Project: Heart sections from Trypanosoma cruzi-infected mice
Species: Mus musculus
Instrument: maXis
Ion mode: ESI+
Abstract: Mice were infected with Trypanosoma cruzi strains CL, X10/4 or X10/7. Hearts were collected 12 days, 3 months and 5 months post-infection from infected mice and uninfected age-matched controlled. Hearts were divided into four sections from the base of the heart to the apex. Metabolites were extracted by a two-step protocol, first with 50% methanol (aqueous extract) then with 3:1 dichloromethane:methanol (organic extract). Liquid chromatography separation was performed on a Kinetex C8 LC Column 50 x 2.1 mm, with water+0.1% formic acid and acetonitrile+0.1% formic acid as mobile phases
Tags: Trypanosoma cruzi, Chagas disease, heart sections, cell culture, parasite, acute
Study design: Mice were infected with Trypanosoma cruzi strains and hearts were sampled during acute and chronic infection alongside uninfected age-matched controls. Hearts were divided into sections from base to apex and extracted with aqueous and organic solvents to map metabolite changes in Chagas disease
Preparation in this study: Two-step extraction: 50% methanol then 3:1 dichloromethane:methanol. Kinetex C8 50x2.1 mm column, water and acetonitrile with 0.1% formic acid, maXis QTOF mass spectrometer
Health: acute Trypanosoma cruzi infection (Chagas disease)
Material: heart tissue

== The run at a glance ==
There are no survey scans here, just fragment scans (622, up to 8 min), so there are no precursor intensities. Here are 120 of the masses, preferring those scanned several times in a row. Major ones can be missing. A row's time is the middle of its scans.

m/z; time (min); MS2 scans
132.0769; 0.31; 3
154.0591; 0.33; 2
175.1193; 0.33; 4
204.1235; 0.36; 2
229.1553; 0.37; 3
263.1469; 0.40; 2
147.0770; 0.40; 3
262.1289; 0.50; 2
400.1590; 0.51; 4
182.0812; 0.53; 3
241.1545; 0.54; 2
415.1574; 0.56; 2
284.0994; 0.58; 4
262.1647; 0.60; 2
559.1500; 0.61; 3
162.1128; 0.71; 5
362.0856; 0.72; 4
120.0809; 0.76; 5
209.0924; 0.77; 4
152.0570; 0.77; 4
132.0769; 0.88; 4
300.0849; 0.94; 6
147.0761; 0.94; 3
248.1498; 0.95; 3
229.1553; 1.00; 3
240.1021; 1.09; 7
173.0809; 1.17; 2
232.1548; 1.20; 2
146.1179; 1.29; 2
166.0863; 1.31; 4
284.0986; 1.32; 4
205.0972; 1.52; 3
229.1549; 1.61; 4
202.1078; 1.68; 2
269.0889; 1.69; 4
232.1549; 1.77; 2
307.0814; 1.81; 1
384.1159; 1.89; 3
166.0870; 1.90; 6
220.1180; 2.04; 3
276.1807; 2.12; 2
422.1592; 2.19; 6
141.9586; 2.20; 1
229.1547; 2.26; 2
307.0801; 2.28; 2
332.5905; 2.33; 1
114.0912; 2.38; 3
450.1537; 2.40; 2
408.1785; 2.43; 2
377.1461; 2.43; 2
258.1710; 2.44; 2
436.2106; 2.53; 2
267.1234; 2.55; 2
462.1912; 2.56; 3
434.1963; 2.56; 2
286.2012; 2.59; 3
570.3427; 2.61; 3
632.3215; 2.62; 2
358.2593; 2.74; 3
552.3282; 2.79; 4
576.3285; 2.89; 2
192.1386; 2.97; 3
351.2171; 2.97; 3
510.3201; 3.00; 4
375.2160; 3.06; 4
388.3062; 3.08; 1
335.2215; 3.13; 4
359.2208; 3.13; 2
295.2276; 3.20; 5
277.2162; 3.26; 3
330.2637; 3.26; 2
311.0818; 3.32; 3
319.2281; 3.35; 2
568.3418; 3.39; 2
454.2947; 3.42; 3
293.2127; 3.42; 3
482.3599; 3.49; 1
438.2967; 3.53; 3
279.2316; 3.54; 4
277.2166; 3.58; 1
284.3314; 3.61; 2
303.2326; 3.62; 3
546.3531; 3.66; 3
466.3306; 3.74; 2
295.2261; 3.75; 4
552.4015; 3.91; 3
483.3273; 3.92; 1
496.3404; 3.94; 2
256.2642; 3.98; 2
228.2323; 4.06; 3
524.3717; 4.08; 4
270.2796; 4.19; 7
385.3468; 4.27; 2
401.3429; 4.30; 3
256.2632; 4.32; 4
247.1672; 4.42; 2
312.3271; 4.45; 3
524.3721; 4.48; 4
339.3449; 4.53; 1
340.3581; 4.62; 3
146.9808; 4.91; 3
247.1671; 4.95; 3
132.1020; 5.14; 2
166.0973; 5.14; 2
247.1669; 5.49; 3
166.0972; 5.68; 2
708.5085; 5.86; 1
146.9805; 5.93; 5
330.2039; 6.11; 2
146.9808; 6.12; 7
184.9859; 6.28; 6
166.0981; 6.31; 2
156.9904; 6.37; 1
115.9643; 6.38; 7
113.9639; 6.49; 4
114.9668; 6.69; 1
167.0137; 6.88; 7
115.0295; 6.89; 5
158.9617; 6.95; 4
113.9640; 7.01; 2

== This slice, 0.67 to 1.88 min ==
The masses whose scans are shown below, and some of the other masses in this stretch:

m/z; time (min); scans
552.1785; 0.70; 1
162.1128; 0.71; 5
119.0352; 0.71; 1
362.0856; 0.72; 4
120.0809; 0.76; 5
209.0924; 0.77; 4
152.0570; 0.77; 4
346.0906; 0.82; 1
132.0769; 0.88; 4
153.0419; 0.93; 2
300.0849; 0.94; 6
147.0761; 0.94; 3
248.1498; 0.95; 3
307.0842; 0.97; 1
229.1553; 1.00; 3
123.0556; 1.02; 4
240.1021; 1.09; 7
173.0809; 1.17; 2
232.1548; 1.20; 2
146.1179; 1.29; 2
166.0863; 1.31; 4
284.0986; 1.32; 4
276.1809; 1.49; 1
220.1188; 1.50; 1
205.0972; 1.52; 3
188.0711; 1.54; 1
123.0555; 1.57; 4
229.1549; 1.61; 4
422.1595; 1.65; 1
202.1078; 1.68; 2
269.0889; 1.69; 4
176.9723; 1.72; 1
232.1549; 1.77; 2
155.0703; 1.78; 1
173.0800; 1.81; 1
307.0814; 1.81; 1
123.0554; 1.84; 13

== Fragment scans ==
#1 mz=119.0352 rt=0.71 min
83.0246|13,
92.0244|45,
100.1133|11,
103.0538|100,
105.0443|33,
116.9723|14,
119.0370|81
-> Losses from the precursor: HCN to 92.0244.

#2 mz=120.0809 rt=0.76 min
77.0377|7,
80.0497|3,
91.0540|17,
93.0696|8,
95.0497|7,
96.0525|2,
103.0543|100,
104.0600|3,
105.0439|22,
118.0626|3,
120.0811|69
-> Composition C8H10N+; not identified further.
Peak assignments:
- m/z 120.0811 C8H10N+ (precursor)
- m/z 103.0543 C8H7+ loss of NH3
- m/z 93.0696 C7H9+ loss of HCN
- m/z 91.0540 C7H7+ loss of CH3N
- m/z 77.0377 C6H5+ loss of C2H5N

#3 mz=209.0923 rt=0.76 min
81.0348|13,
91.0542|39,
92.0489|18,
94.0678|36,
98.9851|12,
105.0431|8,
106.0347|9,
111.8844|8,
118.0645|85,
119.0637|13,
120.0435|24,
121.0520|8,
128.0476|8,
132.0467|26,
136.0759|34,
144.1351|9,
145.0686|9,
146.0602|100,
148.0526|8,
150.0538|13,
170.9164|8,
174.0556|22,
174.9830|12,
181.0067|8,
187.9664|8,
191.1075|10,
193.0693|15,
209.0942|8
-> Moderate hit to Kynurenine, Nc1ccccc1C(=O)CC(N)C(=O)O; C10H12N2O3 as [M+H]+. The formula is firmer than the structure.
Peak assignments:
- m/z 209.0942 C10H13N2O3+ (precursor)
- m/z 174.0556 C10H8NO2+ loss of H2O + NH3
- m/z 146.0602 C9H8NO+ loss of CH5NO2
- m/z 136.0759 C8H10NO+ loss of C2H3NO2
- m/z 120.0435 C7H6NO+ loss of C3H7NO2
- m/z 118.0645 C8H8N+ loss of C2H5NO3
- m/z 92.0489 C6H6N+
- m/z 91.0542 C7H7+

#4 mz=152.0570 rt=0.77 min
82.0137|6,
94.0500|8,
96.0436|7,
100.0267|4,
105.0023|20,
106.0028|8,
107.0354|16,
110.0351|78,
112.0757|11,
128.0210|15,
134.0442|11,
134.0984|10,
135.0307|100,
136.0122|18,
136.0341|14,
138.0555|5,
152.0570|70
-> Composition C5H6N5O+; not identified further. Class: Imidazopyrimidines.
Peak assignments:
- m/z 152.0570 C5H6N5O+ (precursor)
- m/z 135.0307 C5H3N4O+ loss of NH3
- m/z 110.0351 C4H4N3O+ loss of CH2N2
- m/z 107.0354 C4H3N4+ loss of CH3NO

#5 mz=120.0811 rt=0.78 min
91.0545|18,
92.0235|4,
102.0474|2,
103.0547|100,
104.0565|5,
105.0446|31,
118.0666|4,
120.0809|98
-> Composition C8H10N+; not identified further.
Peak assignments:
- m/z 120.0809 C8H10N+ (precursor)
- m/z 103.0547 C8H7+ loss of NH3
- m/z 91.0545 C7H7+ loss of CH3N

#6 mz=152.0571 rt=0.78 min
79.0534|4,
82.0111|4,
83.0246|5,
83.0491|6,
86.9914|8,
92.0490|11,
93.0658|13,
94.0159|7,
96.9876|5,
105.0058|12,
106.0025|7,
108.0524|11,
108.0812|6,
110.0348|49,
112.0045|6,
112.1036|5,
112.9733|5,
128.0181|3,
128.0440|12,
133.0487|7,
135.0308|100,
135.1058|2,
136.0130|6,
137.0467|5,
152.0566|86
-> Composition C5H6N5O+; not identified further.
Peak assignments:
- m/z 152.0566 C5H6N5O+ (precursor)
- m/z 135.0308 C5H3N4O+ loss of NH3
- m/z 110.0348 C4H4N3O+ loss of CH2N2
- m/z 106.0025 C4N3O+ loss of CH6N2
- m/z 83.0246 C3H3N2O+ loss of C2H3N3

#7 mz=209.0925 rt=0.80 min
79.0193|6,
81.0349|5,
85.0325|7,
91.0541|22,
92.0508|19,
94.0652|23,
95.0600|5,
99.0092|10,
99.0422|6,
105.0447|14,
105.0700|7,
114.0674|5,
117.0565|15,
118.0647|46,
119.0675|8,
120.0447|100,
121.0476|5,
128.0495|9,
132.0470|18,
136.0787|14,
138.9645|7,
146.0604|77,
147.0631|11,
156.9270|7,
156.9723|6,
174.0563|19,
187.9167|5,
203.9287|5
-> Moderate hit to Kynurenine, Nc1ccccc1C(=O)CC(N)C(=O)O; C10H12N2O3 as [M+H]+. The formula is firmer than the structure.
Peak assignments:
- m/z 174.0563 C10H8NO2+ loss of H2O + NH3
- m/z 146.0604 C9H8NO+ loss of CH5NO2
- m/z 128.0495 C9H6N+
- m/z 120.0447 C7H6NO+ loss of C3H7NO2
- m/z 118.0647 C8H8N+ loss of C2H5NO3
- m/z 105.0447 C6H5N2+
- m/z 99.0092 C4H3O3+
- m/z 94.0652 C6H8N+
- m/z 92.0508 C6H6N+
- m/z 91.0541 C7H7+

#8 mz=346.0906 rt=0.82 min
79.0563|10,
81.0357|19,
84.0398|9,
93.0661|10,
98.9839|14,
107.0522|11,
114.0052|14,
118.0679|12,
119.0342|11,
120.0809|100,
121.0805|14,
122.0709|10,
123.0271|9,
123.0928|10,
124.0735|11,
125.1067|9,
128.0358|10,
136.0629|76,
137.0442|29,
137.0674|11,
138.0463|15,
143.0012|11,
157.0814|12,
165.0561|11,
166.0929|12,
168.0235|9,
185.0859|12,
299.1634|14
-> Fragments with one fitting formula: 123.0928 C7H11N2+, 120.0809 C8H10N+.

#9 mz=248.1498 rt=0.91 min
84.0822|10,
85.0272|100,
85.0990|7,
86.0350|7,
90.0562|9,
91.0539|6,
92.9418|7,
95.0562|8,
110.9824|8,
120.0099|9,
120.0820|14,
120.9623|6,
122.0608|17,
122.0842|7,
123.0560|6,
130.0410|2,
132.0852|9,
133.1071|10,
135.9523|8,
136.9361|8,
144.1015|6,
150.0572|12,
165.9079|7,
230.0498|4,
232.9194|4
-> acylcarnitine; CAR 4:0;O; C11H21NO5; [M+H]+. Only the carbons, unsaturation and extra oxygens of the chain are known.
Peak assignments:
- m/z 144.1015 C7H14NO2+
- m/z 122.0608 C7H8NO+
- m/z 120.0820 C8H10N+
- m/z 91.0539 C7H7+
- m/z 90.0562 C3H8NO2+
- m/z 85.0272 C4H5O2+
- m/z 84.0822 C5H10N+

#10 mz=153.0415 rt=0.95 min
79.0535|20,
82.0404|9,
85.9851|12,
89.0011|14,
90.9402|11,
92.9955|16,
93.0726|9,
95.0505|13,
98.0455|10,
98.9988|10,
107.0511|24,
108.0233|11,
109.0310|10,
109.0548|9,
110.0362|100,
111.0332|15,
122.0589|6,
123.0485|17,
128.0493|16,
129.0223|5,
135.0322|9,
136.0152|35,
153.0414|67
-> Likely formula C5H4N4O2 ([M+H]+, ion C5H5N4O2+).

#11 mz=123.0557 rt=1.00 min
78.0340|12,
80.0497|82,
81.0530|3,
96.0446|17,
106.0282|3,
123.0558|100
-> Composition C6H7N2O+; not identified further. Class: Pyridines and derivatives.
Peak assignments:
- m/z 123.0558 C6H7N2O+ (precursor)
- m/z 96.0446 C5H6NO+ loss of HCN
- m/z 80.0497 C5H6N+ loss of HNCO
- m/z 78.0340 C5H4N+ loss of CH3NO

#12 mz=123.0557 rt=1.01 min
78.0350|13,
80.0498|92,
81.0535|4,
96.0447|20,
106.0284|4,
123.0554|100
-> Composition C6H7N2O+; not identified further.
Peak assignments:
- m/z 123.0554 C6H7N2O+ (precursor)
- m/z 106.0284 C6H4NO+ loss of NH3
- m/z 96.0447 C5H6NO+ loss of HCN
- m/z 80.0498 C5H6N+ loss of HNCO
- m/z 78.0350 C5H4N+ loss of CH3NO

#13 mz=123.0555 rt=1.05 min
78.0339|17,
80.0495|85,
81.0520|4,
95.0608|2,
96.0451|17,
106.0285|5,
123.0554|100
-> Composition C6H7N2O+; not identified further.
Peak assignments:
- m/z 123.0554 C6H7N2O+ (precursor)
- m/z 106.0285 C6H4NO+ loss of NH3
- m/z 96.0451 C5H6NO+ loss of HCN
- m/z 80.0495 C5H6N+ loss of HNCO
- m/z 78.0339 C5H4N+ loss of CH3NO

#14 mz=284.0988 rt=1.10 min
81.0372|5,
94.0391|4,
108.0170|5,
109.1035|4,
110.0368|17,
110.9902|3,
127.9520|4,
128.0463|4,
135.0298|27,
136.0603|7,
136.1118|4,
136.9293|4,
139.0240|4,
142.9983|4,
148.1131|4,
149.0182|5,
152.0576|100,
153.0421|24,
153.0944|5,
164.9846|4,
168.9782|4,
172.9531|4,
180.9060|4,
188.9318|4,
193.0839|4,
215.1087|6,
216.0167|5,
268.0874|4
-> Likely formula C10H13N5O5 ([M+H]+, ion C10H14N5O5+). Class: Purine nucleosides.
Peak assignments:
- m/z 152.0576 C5H6N5O+
- m/z 136.0603 C4H10NO4+
Candidates for C10H13N5O5 [M+H]+, with the chance of each:
- 0.28 Guanosine, Nc1nc2c(ncn2C2OC(CO)C(O)C2O)c(=O)[nH]1
- 0.04 7-beta-Ribofuranosylguanine, Nc1nc2ncn(C3OC(CO)C(O)C3O)c2c(=O)[nH]1
- 0.03 Crotonoside, Nc1nc(O)nc2c1ncn2C1OC(CO)C(O)C1O
- 0.65 other

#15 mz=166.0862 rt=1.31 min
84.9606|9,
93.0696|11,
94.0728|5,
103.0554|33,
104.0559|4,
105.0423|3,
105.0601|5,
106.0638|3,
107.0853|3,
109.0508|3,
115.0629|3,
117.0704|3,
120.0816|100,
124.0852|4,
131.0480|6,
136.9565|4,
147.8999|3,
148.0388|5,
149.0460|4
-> [M+H]+ of C9H11NO2: Phenylalanine, NC(Cc1ccccc1)C(=O)O. Class: Carboxylic acids and derivatives.
Peak assignments:
- m/z 131.0480 C9H7O+ loss of H2O + NH3
- m/z 120.0816 C8H10N+ phenylalanine immonium
- m/z 103.0554 C8H7+ loss of CH5NO2
- m/z 93.0696 C7H9+ (piece *Cc1ccccc1)
Candidates for C9H11NO2 [M+H]+, with the chance of each:
- 0.92 Phenylalanine, NC(Cc1ccccc1)C(=O)O
- 0.08 other

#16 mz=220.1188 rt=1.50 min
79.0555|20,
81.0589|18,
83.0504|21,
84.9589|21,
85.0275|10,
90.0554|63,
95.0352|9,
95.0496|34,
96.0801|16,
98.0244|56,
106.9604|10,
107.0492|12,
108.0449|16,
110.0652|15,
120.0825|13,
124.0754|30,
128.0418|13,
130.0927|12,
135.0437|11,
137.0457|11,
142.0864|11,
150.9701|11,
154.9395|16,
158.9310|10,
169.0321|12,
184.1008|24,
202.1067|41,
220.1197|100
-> Composition C9H18NO5+; not identified further.
Peak assignments:
- m/z 220.1197 C9H18NO5+ (precursor)
- m/z 202.1067 C9H16NO4+ loss of H2O
- m/z 142.0864 C7H12NO2+ loss of C2H6O3
- m/z 137.0457 C4H9O5+ loss of C5H9N
- m/z 135.0437 C8H7O2+
- m/z 124.0754 C7H10NO+
- m/z 108.0449 C6H6NO+
- m/z 107.0492 C7H7O+
- m/z 98.0244 C4H4NO2+
- m/z 96.0801 C6H10N+
- m/z 95.0496 C6H7O+
- m/z 95.0352 C2H7O4+
- m/z 90.0554 C3H8NO2+
- m/z 85.0275 C4H5O2+
- m/z 83.0504 C5H7O+
- m/z 79.0555 C6H7+
Candidates for C9H17NO5 [M+H]+, with the chance of each:
- 0.36 pantothenic acid, CC(C)(CO)C(O)C(=O)NCCC(=O)O
- 0.06 Hyacinthacine c4, CC1C(O)C(O)C2C(O)C(O)C(CO)N12
- 0.58 other

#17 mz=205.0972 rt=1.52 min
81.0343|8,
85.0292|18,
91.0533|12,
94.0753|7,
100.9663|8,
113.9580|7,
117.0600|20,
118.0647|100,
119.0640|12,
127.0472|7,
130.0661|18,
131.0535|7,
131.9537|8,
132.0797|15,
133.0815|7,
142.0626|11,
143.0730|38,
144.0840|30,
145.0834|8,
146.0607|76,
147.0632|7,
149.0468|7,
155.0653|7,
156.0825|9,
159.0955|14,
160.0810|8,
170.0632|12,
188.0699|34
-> Likely formula C11H12N2O2 ([M+H]+, ion C11H13N2O2+).
Peak assignments:
- m/z 188.0699 C11H10NO2+ loss of NH3
- m/z 146.0607 C9H8NO+ loss of C2H5NO
- m/z 132.0797 C9H10N+ loss of C2H3NO2
- m/z 130.0661 C9H8N+ loss of C2H5NO2
- m/z 118.0647 C8H8N+ loss of C3H5NO2
- m/z 91.0533 C7H7+
- m/z 85.0292 C4H5O2+
- m/z 81.0343 C5H5O+

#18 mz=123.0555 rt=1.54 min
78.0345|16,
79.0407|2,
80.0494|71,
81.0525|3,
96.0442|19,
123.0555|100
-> [M+H]+ of C6H6N2O: Nicotinamide, NC(=O)c1cccnc1. Class: Pyridines and derivatives.
Peak assignments:
- m/z 123.0555 C6H7N2O+ (precursor)
- m/z 96.0442 C5H6NO+ loss of HCN
- m/z 80.0494 C5H6N+ loss of HNCO
- m/z 78.0345 C5H4N+ loss of CH3NO
Candidates for C6H6N2O [M+H]+, with the chance of each:
- 0.91 Nicotinamide, NC(=O)c1cccnc1
- 0.09 other

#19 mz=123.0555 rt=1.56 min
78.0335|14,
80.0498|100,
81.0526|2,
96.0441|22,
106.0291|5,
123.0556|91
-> [M+H]+ of C6H6N2O: Nicotinamide, NC(=O)c1cccnc1.
Peak assignments:
- m/z 123.0556 C6H7N2O+ (precursor)
- m/z 106.0291 C6H4NO+ loss of NH3
- m/z 96.0441 C5H6NO+ loss of HCN
- m/z 80.0498 C5H6N+ loss of HNCO
- m/z 78.0335 C5H4N+ loss of CH3NO
Candidates for C6H6N2O [M+H]+, with the chance of each:
- 0.91 Nicotinamide, NC(=O)c1cccnc1
- 0.09 other

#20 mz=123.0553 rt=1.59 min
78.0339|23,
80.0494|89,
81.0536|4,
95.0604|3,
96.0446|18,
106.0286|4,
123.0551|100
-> [M+H]+ of C6H6N2O: Nicotinamide, NC(=O)c1cccnc1.
Peak assignments:
- m/z 123.0551 C6H7N2O+ (precursor)
- m/z 106.0286 C6H4NO+ loss of NH3
- m/z 96.0446 C5H6NO+ loss of HCN
- m/z 80.0494 C5H6N+ loss of HNCO
- m/z 78.0339 C5H4N+ loss of CH3NO
Candidates for C6H6N2O [M+H]+, with the chance of each:
- 0.91 Nicotinamide, NC(=O)c1cccnc1
- 0.09 other

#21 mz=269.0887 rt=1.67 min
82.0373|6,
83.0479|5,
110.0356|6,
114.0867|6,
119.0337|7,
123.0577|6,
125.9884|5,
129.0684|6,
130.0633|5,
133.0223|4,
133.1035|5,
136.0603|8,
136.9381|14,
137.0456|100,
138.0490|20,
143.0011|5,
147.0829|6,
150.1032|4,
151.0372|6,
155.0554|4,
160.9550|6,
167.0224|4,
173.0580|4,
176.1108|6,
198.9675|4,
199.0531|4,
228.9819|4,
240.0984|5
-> Likely formula C10H12N4O5 ([M+H]+, ion C10H13N4O5+).
Peak assignments:
- m/z 137.0456 C5H5N4O+
- m/z 136.0603 C4H10NO4+
- m/z 119.0337 C4H7O4+
- m/z 110.0356 C4H4N3O+
Candidates for C10H12N4O5 [M+H]+, with the chance of each:
- 0.26 Allopurinol riboside, OCC1OC(n2ncc3c(O)ncnc32)C(O)C1O
- 0.11 Inosine, O=c1nc[nH]c2c1ncn2C1OC(CO)C(O)C1O
- 0.63 other

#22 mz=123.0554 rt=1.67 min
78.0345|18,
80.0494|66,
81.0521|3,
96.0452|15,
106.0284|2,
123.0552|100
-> [M+H]+ of C6H6N2O: Nicotinamide, NC(=O)c1cccnc1.
Peak assignments:
- m/z 123.0552 C6H7N2O+ (precursor)
- m/z 96.0452 C5H6NO+ loss of HCN
- m/z 80.0494 C5H6N+ loss of HNCO
- m/z 78.0345 C5H4N+ loss of CH3NO
Candidates for C6H6N2O [M+H]+, with the chance of each:
- 0.91 Nicotinamide, NC(=O)c1cccnc1
- 0.09 other

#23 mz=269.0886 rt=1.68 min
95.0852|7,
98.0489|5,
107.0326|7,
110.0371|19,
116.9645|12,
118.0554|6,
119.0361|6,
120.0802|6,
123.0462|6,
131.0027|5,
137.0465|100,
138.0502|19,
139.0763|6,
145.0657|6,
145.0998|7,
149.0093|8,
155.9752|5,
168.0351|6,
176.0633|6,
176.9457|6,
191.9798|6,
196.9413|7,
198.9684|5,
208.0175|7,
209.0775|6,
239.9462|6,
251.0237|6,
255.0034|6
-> Likely formula C10H12N4O5 ([M+H]+, ion C10H13N4O5+). Class: Purine nucleosides.
Peak assignments:
- m/z 139.0763 C8H11O2+
- m/z 137.0465 C5H5N4O+
- m/z 120.0802 C8H10N+
- m/z 119.0361 C5H3N4+
- m/z 95.0852 C7H11+
Candidates for C10H12N4O5 [M+H]+, with the chance of each:
- 0.21 Inosine, O=c1nc[nH]c2c1ncn2C1OC(CO)C(O)C1O
- 0.08 Allopurinol riboside, OCC1OC(n2ncc3c(O)ncnc32)C(O)C1O
- 0.71 other

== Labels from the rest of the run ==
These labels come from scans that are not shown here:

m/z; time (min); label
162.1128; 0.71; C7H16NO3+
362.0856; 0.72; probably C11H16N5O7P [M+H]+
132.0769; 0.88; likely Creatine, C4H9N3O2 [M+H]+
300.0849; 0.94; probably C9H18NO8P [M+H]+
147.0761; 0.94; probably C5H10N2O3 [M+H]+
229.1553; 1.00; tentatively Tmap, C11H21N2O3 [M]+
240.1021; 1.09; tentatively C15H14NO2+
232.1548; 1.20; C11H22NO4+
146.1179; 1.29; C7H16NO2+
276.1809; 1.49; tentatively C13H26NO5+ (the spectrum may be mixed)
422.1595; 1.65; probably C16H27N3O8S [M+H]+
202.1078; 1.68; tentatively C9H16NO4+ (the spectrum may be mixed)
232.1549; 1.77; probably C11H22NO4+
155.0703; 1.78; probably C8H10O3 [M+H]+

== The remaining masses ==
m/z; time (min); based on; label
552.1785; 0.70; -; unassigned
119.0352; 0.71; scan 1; unassigned
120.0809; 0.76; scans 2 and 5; C8H10N+
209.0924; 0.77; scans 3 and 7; tentatively Kynurenine or an isomer, C10H12N2O3 [M+H]+
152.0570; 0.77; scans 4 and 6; C5H6N5O+
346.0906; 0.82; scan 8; unassigned
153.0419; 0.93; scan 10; probably C5H4N4O2 [M+H]+
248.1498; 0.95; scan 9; CAR 4:0;O, C11H21NO5 [M+H]+
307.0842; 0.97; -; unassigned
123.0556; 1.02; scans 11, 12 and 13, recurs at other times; C6H7N2O+ (perhaps background, or a peak's tail)
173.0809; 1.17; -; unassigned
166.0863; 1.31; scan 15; Phenylalanine, C9H11NO2 [M+H]+
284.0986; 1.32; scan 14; probably C10H13N5O5 [M+H]+
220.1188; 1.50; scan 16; C9H18NO5+
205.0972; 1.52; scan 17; probably C11H12N2O2 [M+H]+
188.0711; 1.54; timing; probably [M+H-NH3]+ of the molecule that gives 205.0972 (C11H12N2O2)
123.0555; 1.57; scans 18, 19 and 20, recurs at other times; Nicotinamide, C6H6N2O [M+H]+ (perhaps background, or a peak's tail)
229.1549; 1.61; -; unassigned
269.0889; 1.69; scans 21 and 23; probably C10H12N4O5 [M+H]+
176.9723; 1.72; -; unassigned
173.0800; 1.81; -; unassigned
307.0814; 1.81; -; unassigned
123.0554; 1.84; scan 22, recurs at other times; Nicotinamide, C6H6N2O [M+H]+ (perhaps background, or a peak's tail)

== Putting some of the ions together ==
- At 1.52 min, 2 masses probably come from one molecule, C11H12N2O2: 205.0972 [M+H]+ and 188.0711 [M+H-NH3]+.